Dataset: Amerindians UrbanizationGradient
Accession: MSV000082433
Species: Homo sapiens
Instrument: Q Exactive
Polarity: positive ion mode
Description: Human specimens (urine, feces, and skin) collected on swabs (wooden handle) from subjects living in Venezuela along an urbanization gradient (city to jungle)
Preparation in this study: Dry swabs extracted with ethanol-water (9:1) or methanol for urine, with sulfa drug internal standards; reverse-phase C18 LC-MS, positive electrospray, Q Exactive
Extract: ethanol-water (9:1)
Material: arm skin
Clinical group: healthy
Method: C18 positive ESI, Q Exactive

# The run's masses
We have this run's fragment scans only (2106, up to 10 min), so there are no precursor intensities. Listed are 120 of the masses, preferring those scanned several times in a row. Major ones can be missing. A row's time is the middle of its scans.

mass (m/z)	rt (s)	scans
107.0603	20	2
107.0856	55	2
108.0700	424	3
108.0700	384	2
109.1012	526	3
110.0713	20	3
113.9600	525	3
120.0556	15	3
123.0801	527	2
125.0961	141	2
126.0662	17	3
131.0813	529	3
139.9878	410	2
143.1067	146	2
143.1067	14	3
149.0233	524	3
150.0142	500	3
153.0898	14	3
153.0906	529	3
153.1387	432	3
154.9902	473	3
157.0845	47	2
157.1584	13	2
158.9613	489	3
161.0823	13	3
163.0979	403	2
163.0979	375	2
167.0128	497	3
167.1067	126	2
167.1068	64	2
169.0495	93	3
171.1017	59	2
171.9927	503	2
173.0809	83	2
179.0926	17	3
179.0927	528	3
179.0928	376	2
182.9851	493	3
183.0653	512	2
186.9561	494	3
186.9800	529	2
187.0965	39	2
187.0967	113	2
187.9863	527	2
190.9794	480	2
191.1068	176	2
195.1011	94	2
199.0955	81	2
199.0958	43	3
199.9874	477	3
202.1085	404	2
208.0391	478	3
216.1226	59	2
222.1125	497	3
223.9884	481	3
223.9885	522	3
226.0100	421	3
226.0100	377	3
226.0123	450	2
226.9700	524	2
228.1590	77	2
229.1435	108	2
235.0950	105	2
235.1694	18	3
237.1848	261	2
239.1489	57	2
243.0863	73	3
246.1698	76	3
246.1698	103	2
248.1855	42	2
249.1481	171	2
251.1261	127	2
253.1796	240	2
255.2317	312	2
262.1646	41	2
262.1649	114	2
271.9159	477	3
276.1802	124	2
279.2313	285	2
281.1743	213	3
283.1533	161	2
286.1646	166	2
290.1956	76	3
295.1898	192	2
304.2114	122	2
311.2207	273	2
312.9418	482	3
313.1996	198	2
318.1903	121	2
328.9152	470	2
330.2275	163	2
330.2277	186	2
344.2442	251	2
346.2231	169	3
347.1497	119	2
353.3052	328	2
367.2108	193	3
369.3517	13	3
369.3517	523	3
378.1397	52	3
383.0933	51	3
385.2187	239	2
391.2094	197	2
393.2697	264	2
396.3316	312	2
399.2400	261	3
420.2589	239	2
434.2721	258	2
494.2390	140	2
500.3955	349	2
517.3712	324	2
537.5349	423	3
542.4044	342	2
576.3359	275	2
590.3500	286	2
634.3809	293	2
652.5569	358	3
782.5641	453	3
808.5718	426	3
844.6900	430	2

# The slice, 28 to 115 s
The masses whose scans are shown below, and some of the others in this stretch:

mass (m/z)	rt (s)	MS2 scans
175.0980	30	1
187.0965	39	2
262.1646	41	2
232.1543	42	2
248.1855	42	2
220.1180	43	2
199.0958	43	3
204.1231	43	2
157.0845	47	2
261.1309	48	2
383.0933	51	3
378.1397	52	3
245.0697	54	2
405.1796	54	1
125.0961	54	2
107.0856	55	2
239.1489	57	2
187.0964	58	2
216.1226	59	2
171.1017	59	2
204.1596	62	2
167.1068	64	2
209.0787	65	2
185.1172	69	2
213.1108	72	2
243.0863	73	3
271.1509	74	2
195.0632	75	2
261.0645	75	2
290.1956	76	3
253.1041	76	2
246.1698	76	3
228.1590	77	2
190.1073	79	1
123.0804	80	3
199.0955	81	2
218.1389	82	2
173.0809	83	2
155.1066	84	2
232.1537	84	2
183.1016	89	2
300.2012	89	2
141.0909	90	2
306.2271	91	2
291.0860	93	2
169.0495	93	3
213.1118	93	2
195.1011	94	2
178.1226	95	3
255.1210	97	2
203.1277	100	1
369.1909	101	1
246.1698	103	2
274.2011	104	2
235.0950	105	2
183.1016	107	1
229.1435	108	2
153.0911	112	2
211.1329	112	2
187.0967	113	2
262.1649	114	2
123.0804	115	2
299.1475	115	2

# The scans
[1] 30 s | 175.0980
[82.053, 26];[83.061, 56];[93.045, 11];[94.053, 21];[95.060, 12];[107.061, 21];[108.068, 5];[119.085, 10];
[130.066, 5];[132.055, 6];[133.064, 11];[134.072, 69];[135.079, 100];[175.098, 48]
Ion formula C9H11N4+; adduct and structure open.
Fragment ions: 175.098 precursor; 134.072 C7H8N3+; 133.064 C7H7N3+•; 132.055 C7H6N3+; 107.061 C6H7N2+; 95.060 C5H7N2+; 94.053 C5H6N2+•; 93.045 C5H5N2+; 83.061 C4H7N2+

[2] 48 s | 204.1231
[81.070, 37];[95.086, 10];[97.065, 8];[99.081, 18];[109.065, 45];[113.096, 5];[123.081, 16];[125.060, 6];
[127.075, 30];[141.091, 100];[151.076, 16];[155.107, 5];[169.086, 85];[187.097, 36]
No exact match. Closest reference: gamma-Octanolactone, CCCCC1CCC(=O)O1 ([M+NH4]+ 160.1332), shifted by +43.9898 (+CO2). (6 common, 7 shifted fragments) That gives C9H14O4 ([M+NH4]+). The link is tentative.
Fragment ions: 187.097 C9H15O4+; 169.086 C9H13O3+; 151.076 C9H11O2+; 141.091 C8H13O2+; 127.075 C7H11O2+; 125.060 C7H9O2+; 81.070 C6H9+

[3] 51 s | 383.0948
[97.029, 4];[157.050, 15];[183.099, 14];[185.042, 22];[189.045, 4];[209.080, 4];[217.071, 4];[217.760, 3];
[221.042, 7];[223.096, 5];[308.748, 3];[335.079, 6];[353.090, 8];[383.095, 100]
Likely formula C15H20O10 ([M+Na]+, ion C15H20NaO10+).
Fragment ions: 383.095 precursor; 223.096 C12H15O4+; 221.042 C9H10NaO5+; 217.071 C9H13O6+; 209.080 C11H13O4+; 185.042 C6H10NaO5+; 183.099 C8H16NaO3+; 157.050 C7H9O4+; 97.029 C5H5O2+

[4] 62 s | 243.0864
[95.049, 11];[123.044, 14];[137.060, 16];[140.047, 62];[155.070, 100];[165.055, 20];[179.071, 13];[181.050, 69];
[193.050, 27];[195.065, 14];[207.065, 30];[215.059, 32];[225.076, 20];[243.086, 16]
Likely formula C11H14O6 ([M+H]+, ion C11H15O6+). Likely class: Organooxygen compounds.
Fragment ions: 243.086 precursor; 225.076 C11H13O5+; 207.065 C11H11O4+; 195.065 C10H11O4+; 193.050 C10H9O4+; 181.050 C9H9O4+; 179.071 C10H11O3+; 165.055 C9H9O3+; 155.070 C8H11O3+; 140.047 C7H8O3+•; 137.060 C8H9O2+; 123.044 C7H7O2+; 95.049 C6H7O+
Structure candidates for C11H14O6 [M+H]+, most likely first: 2,3-dihydroxy-1-(4-hydroxy-3,5-dimethoxyphenyl)propan-1-one, COc1cc(C(=O)C(O)CO)cc(OC)c1O: 0.48; methyl 2-hydroxy-2-(4-hydroxy-3,5-dimethoxyphenyl)acetate, COC(=O)C(O)c1cc(OC)c(O)c(OC)c1: 0.04; none of these: 0.48

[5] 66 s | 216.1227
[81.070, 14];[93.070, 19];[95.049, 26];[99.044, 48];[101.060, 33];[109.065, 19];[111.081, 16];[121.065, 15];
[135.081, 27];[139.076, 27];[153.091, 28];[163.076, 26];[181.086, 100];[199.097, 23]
Likely formula C10H14O4 ([M+NH4]+, ion C10H18NO4+).
Fragment ions: 199.097 C10H15O4+; 181.086 C10H13O3+; 163.076 C10H11O2+; 153.091 C9H13O2+; 139.076 C8H11O2+; 121.065 C8H9O+; 111.081 C7H11O+; 109.065 C7H9O+; 101.060 C5H9O2+; 99.044 C5H7O2+; 95.049 C6H7O+; 93.070 C7H9+; 81.070 C6H9+
Structure candidates for C10H14O4 [M+NH4]+, most likely first: 1-(2-methyl-5-oxooxolan-2-yl)pentane-1,4-dione, CC(=O)CCC(=O)C1(C)CCC(=O)O1: 0.23; CC1C2OC3(C)CC(=O)C1CC3(O)O2: 0.03; none of these: 0.74

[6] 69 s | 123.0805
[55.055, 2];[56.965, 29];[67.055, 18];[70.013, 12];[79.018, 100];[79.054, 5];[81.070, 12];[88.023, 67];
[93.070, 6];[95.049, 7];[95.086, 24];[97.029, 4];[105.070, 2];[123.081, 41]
Likely formula C8H10O ([M+H]+, ion C8H11O+).
Fragment ions: 95.086 C7H11+; 95.049 C6H7O+; 93.070 C7H9+; 81.070 C6H9+; 79.054 C6H7+; 79.018 C5H3O+; 67.055 C5H7+

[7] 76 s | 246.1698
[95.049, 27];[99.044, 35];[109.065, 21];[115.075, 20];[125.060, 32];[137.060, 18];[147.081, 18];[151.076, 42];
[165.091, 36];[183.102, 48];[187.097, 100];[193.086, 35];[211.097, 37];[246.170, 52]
Ion formula C12H24NO4+; adduct and structure open.
Fragment ions: 246.170 precursor; 187.097 C9H15O4+; 183.102 C10H15O3+; 165.091 C10H13O2+; 151.076 C9H11O2+; 147.081 C10H11O+; 125.060 C7H9O2+; 115.075 C6H11O2+; 109.065 C7H9O+; 99.044 C5H7O2+; 95.049 C6H7O+

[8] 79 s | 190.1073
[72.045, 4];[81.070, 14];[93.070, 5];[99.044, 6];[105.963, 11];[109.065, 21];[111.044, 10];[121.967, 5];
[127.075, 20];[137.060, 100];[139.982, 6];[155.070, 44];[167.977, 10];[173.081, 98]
Ion formula C8H16NO4+; adduct and structure open.
Fragment ions: 173.081 C8H13O4+; 155.070 C8H11O3+; 137.060 C8H9O2+; 127.075 C7H11O2+; 111.044 C6H7O2+; 109.065 C7H9O+; 99.044 C5H7O2+; 93.070 C7H9+; 81.070 C6H9+

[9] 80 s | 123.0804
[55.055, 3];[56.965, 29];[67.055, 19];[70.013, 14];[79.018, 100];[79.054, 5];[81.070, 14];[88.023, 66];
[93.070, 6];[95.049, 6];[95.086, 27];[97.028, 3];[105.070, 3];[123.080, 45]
Likely formula C8H10O ([M+H]+, ion C8H11O+).
Fragment ions: 95.086 C7H11+; 95.049 C6H7O+; 93.070 C7H9+; 81.070 C6H9+; 79.054 C6H7+; 79.018 C5H3O+; 67.055 C5H7+

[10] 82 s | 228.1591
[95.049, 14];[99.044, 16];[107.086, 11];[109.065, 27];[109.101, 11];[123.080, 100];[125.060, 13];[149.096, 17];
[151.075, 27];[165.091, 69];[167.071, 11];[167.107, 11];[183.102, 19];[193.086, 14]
Likely formula C12H18O3 ([M+NH4]+, ion C12H22NO3+).
Fragment ions: 183.102 C10H15O3+; 167.107 C10H15O2+; 165.091 C10H13O2+; 151.075 C9H11O2+; 125.060 C7H9O2+; 109.101 C8H13+; 109.065 C7H9O+; 107.086 C8H11+; 99.044 C5H7O2+; 95.049 C6H7O+

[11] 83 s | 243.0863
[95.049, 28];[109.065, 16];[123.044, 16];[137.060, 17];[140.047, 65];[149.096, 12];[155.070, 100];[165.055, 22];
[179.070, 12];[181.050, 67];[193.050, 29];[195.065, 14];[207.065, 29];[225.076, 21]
Likely formula C11H14O6 ([M+H]+, ion C11H15O6+). Likely class: Organooxygen compounds.
Fragment ions: 225.076 C11H13O5+; 207.065 C11H11O4+; 195.065 C10H11O4+; 193.050 C10H9O4+; 181.050 C9H9O4+; 179.070 C10H11O3+; 165.055 C9H9O3+; 155.070 C8H11O3+; 140.047 C7H8O3+•; 137.060 C8H9O2+; 123.044 C7H7O2+; 109.065 C7H9O+; 95.049 C6H7O+
Structure candidates for C11H14O6 [M+H]+, most likely first: 2,3-dihydroxy-1-(4-hydroxy-3,5-dimethoxyphenyl)propan-1-one, COc1cc(C(=O)C(O)CO)cc(OC)c1O: 0.48; methyl 2-hydroxy-2-(4-hydroxy-3,5-dimethoxyphenyl)acetate, COC(=O)C(O)c1cc(OC)c(O)c(OC)c1: 0.04; none of these: 0.48

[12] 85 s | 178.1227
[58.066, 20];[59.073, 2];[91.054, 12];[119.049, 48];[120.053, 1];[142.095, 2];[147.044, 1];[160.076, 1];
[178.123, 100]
Ion formula C11H16NO+; adduct and structure open.
Fragment ions: 178.123 precursor; 119.049 C8H7O+; 91.054 C7H7+; 58.066 C3H8N+
Structure candidates for C11H16NO [M]+, most likely first: (3-formylphenyl)methyl-trimethylazanium, C[N+](C)(C)Cc1cccc(C=O)c1: 0.30; (2-formylphenyl)methyl-trimethylazanium, C[N+](C)(C)Cc1ccccc1C=O: 0.27; trimethyl(phenacyl)azanium, C[N+](C)(C)CC(=O)c1ccccc1: 0.16; (4-formylphenyl)methyl-trimethylazanium, C[N+](C)(C)Cc1ccc(C=O)cc1: 0.04; none of these: 0.23

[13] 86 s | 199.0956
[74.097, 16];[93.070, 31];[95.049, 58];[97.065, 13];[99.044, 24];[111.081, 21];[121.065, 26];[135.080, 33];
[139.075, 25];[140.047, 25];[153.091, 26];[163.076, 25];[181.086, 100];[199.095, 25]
Ion formula C10H15O4+; adduct and structure open.
Fragment ions: 199.095 precursor; 181.086 C10H13O3+; 163.076 C10H11O2+; 153.091 C9H13O2+; 140.047 C7H8O3+•; 139.075 C8H11O2+; 121.065 C8H9O+; 111.081 C7H11O+; 99.044 C5H7O2+; 97.065 C6H9O+; 95.049 C6H7O+; 93.070 C7H9+

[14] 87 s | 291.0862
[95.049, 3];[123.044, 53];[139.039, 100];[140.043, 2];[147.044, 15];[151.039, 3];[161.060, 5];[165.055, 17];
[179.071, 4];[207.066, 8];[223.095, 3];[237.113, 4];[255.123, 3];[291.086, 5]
Level 2: epicatechin | C15H14O6 | [M+H]+ | C1c2c(O)cc(O)cc2OC(c2ccc(O)c(O)c2)C1O The isomer 3`,4,4`,5,7-Pentahydroxyflavan (Oc1cc(O)c2c(c1)OC(c1ccc(O)c(O)c1)CC2O) fits about as well. Compound class: Phenylpropanoids and polyketides / Flavonoids.
Fragment ions: 291.086 precursor; 207.066 C11H11O4+; 179.071 C10H11O3+; 165.055 C9H9O3+; 161.060 C10H9O2+; 151.039 C8H7O3+; 147.044 C9H7O2+; 139.039 C7H7O3+; 123.044 C7H7O2+; 95.049 C6H7O+

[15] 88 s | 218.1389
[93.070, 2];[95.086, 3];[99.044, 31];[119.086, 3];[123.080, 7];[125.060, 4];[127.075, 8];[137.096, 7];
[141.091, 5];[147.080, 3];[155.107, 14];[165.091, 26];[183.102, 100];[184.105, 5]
Likely formula C10H16O4 ([M+NH4]+, ion C10H20NO4+).
Fragment ions: 183.102 C10H15O3+; 165.091 C10H13O2+; 155.107 C9H15O2+; 141.091 C8H13O2+; 137.096 C9H13O+; 127.075 C7H11O2+; 99.044 C5H7O2+
Structure candidates for C10H16O4 [M+NH4]+, most likely first: 6,9-dioxo-decanoic acid, CC(=O)CCC(=O)CCCCC(=O)O: 0.18; none of these: 0.82

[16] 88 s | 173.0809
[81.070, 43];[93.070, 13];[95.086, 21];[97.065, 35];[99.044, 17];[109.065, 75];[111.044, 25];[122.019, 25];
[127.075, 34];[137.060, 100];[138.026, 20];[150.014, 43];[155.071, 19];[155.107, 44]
Ion formula C8H13O4+; adduct and structure open.
Fragment ions: 155.071 C8H11O3+; 137.060 C8H9O2+; 127.075 C7H11O2+; 111.044 C6H7O2+; 109.065 C7H9O+; 99.044 C5H7O2+; 97.065 C6H9O+; 95.086 C7H11+; 93.070 C7H9+; 81.070 C6H9+

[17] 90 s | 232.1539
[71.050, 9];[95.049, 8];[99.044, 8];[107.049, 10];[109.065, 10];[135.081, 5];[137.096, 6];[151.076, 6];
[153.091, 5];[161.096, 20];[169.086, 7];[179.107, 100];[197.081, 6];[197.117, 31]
Likely formula C11H18O4 ([M+NH4]+, ion C11H22NO4+).
Fragment ions: 197.117 C11H17O3+; 179.107 C11H15O2+; 169.086 C9H13O3+; 161.096 C11H13O+; 153.091 C9H13O2+; 151.076 C9H11O2+; 137.096 C9H13O+; 109.065 C7H9O+; 107.049 C7H7O+; 99.044 C5H7O2+; 95.049 C6H7O+; 71.050 C4H7O+

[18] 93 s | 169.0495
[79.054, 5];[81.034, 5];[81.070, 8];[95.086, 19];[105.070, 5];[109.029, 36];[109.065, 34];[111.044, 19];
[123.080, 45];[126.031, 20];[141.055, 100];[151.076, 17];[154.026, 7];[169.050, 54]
Likely formula C8H8O4 ([M+H]+, ion C8H9O4+).
Fragment ions: 169.050 precursor; 141.055 C7H9O3+; 126.031 C6H6O3+•; 111.044 C6H7O2+; 109.029 C6H5O2+; 81.070 C6H9+; 81.034 C5H5O+; 79.054 C6H7+
Structure candidates for C8H8O4 [M+H]+, most likely first: 2,6-Dimethoxyquinone, COC1=CC(=O)C=C(OC)C1=O: 0.18; 2,5-Dimethoxy-1,4-benzoquinone, COC1=CC(=O)C(OC)=CC1=O: 0.14; 4,5-dimethoxycyclohexa-3,5-diene-1,2-dione, COC1=CC(=O)C(=O)C=C1OC: 0.05; 3,5-dimethoxycyclohexa-3,5-diene-1,2-dione, COC1=CC(=O)C(=O)C(OC)=C1: 0.04; none of these: 0.59

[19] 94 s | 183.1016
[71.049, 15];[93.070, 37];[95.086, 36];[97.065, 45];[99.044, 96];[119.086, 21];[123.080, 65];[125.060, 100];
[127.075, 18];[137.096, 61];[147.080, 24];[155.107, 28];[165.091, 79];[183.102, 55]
Ion formula C10H15O3+; adduct and structure open.
Fragment ions: 183.102 precursor; 165.091 C10H13O2+; 155.107 C9H15O2+; 147.080 C10H11O+; 137.096 C9H13O+; 127.075 C7H11O2+; 125.060 C7H9O2+; 119.086 C9H11+; 99.044 C5H7O2+; 97.065 C6H9O+; 95.086 C7H11+; 93.070 C7H9+; 71.049 C4H7O+

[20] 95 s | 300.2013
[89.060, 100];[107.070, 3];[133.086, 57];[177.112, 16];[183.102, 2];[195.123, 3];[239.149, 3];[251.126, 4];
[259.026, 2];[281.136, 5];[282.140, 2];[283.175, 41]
Best structure, with high confidence: Hexaethylene glycol, OCCOCCOCCOCCOCCOCCO (C12H26O7, [M+NH4]+). Likely class: Organooxygen compounds.
Fragment ions: 283.175 C12H27O7+; 89.060 C4H9O2+
Structure candidates for C12H26O7 [M+NH4]+, most likely first: Hexaethylene glycol, OCCOCCOCCOCCOCCOCCO: 0.94; none of these: 0.06

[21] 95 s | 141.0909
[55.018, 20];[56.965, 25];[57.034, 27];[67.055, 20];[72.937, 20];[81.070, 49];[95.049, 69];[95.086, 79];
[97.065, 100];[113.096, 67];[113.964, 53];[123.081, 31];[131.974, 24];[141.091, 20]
Ion formula C8H13O2+; adduct and structure open. May be an in-source fragment.
Fragment ions: 141.091 precursor; 113.096 C7H13O+; 97.065 C6H9O+; 95.086 C7H11+; 95.049 C6H7O+; 81.070 C6H9+; 67.055 C5H7+; 57.034 C3H5O+; 55.018 C3H3O+

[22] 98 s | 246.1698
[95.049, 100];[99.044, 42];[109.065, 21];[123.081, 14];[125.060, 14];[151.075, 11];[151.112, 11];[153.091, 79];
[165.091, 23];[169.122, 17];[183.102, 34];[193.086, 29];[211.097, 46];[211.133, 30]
Likely formula C12H20O4 ([M+NH4]+, ion C12H24NO4+).
Fragment ions: 211.133 C12H19O3+; 183.102 C10H15O3+; 169.122 C10H17O2+; 165.091 C10H13O2+; 153.091 C9H13O2+; 151.112 C10H15O+; 151.075 C9H11O2+; 125.060 C7H9O2+; 109.065 C7H9O+; 99.044 C5H7O2+; 95.049 C6H7O+

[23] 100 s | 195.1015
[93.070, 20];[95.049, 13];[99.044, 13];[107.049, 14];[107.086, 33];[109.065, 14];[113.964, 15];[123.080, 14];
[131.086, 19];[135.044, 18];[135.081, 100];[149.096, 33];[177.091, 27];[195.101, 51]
Ion formula C11H15O3+; adduct and structure open.
Fragment ions: 195.101 precursor; 177.091 C11H13O2+; 135.044 C8H7O2+; 131.086 C10H11+; 109.065 C7H9O+; 107.086 C8H11+; 107.049 C7H7O+; 99.044 C5H7O2+; 95.049 C6H7O+; 93.070 C7H9+

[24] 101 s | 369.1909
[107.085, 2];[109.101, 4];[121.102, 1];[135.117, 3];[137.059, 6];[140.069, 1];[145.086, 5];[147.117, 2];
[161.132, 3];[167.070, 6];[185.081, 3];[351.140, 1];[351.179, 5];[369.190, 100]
Ion formula probably C19H29O7+. This ion alone may not settle the call.
Fragment ions: 369.190 precursor; 351.179 C19H27O6+; 185.081 C9H13O4+; 167.070 C9H11O3+; 161.132 C12H17+; 147.117 C11H15+; 145.086 C7H13O3+; 137.059 C8H9O2+; 135.117 C10H15+; 109.101 C8H13+; 107.085 C8H11+

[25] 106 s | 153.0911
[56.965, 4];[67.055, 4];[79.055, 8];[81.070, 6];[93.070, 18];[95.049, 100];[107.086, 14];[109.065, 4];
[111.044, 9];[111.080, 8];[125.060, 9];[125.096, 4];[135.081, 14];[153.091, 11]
Ion formula C9H13O2+; adduct and structure open.
Fragment ions: 153.091 precursor; 125.060 C7H9O2+; 111.080 C7H11O+; 111.044 C6H7O2+; 109.065 C7H9O+; 107.086 C8H11+; 95.049 C6H7O+; 93.070 C7H9+; 81.070 C6H9+; 79.055 C6H7+

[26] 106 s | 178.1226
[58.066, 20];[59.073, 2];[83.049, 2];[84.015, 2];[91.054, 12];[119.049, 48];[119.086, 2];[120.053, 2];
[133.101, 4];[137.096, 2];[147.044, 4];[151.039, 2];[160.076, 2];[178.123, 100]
Ion formula C11H16NO+; adduct and structure open.
Fragment ions: 178.123 precursor; 119.086 C9H11+; 119.049 C8H7O+; 91.054 C7H7+; 58.066 C3H8N+
Structure candidates for C11H16NO [M]+, most likely first: (2-formylphenyl)methyl-trimethylazanium, C[N+](C)(C)Cc1ccccc1C=O: 0.16; trimethyl(phenacyl)azanium, C[N+](C)(C)CC(=O)c1ccccc1: 0.09; (3-formylphenyl)methyl-trimethylazanium, C[N+](C)(C)Cc1cccc(C=O)c1: 0.06; none of these: 0.69

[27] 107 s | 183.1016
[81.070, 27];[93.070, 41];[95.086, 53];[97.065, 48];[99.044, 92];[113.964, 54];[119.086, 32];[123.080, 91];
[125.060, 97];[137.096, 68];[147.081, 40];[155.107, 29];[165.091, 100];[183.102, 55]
Ion formula C10H15O3+; adduct and structure open.
Fragment ions: 183.102 precursor; 165.091 C10H13O2+; 155.107 C9H15O2+; 147.081 C10H11O+; 137.096 C9H13O+; 125.060 C7H9O2+; 119.086 C9H11+; 99.044 C5H7O2+; 97.065 C6H9O+; 95.086 C7H11+; 93.070 C7H9+; 81.070 C6H9+

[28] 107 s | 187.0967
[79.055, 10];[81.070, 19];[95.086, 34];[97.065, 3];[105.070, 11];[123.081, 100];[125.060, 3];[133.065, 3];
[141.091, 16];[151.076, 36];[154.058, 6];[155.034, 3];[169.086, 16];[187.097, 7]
Ion formula C9H15O4+; adduct and structure open.
Fragment ions: 187.097 precursor; 169.086 C9H13O3+; 151.076 C9H11O2+; 141.091 C8H13O2+; 105.070 C8H9+; 95.086 C7H11+; 81.070 C6H9+; 79.055 C6H7+

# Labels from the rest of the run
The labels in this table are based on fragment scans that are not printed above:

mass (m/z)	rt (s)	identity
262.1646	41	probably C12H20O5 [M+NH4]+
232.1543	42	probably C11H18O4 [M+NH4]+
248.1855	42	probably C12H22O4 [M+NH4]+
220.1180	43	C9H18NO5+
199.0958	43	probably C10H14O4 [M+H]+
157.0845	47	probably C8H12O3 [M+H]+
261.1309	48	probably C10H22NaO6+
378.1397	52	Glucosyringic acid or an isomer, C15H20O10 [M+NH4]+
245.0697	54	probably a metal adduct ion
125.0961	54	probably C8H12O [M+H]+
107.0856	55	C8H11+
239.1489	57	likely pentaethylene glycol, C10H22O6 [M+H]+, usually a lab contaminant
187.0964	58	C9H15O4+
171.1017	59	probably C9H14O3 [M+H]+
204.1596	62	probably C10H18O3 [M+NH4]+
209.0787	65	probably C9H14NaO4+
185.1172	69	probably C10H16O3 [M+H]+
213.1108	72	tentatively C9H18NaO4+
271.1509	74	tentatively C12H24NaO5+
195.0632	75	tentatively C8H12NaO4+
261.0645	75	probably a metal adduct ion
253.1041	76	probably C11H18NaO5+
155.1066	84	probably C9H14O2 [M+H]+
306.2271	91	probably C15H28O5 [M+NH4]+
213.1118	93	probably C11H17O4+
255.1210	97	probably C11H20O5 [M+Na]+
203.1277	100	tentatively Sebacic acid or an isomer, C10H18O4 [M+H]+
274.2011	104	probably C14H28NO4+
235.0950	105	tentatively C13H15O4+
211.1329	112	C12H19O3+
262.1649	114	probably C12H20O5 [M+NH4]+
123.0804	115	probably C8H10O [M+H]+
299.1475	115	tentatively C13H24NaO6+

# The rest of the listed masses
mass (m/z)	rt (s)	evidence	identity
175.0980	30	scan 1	C9H11N4+
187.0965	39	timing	probably [M+H]+ of the molecule that gives 204.1231 (C9H14O4)
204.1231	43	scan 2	probably C9H14O4 [M+NH4]+
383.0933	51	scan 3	probably C15H20O10 [M+Na]+
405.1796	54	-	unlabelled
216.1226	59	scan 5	probably C10H14O4 [M+NH4]+
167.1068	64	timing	probably [M+H-H2O]+ of the molecule that gives 185.1172 (C10H16O3)
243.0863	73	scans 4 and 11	probably C11H14O6 [M+H]+
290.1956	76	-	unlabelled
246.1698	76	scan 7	C12H24NO4+
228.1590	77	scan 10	probably C12H18O3 [M+NH4]+
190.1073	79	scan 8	C8H16NO4+
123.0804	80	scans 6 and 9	probably C8H10O [M+H]+
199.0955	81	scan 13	C10H15O4+
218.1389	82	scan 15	probably C10H16O4 [M+NH4]+
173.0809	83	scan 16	C8H13O4+
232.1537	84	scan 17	probably C11H18O4 [M+NH4]+
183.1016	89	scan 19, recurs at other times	C10H15O3+ (perhaps background, or a peak's tail)
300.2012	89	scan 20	Hexaethylene glycol, C12H26O7 [M+NH4]+, usually a lab contaminant
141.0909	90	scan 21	C8H13O2+
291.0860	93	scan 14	putatively epicatechin or an isomer, C15H14O6 [M+H]+
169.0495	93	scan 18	probably C8H8O4 [M+H]+
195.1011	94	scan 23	C11H15O3+
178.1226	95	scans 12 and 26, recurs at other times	C11H16NO+ (perhaps background, or a peak's tail)
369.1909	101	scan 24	tentatively C19H29O7+
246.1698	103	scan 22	probably C12H20O4 [M+NH4]+
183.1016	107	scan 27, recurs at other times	C10H15O3+ (perhaps background, or a peak's tail)
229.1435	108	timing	probably [M+H]+ of the molecule that gives 246.1698 (C12H20O4)
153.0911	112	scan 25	C9H13O2+
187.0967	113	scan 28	C9H15O4+

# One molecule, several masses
- At 43 s, 2 masses probably come from one molecule, C9H14O4: 204.1231 [M+NH4]+ and 187.0965 [M+H]+.
- At 69 s, 2 masses probably come from one molecule, C10H16O3: 185.1172 [M+H]+ and 167.1068 [M+H-H2O]+.
- At 103 s, 2 masses probably come from one molecule, C12H20O4: 246.1698 [M+NH4]+ and 229.1435 [M+H]+.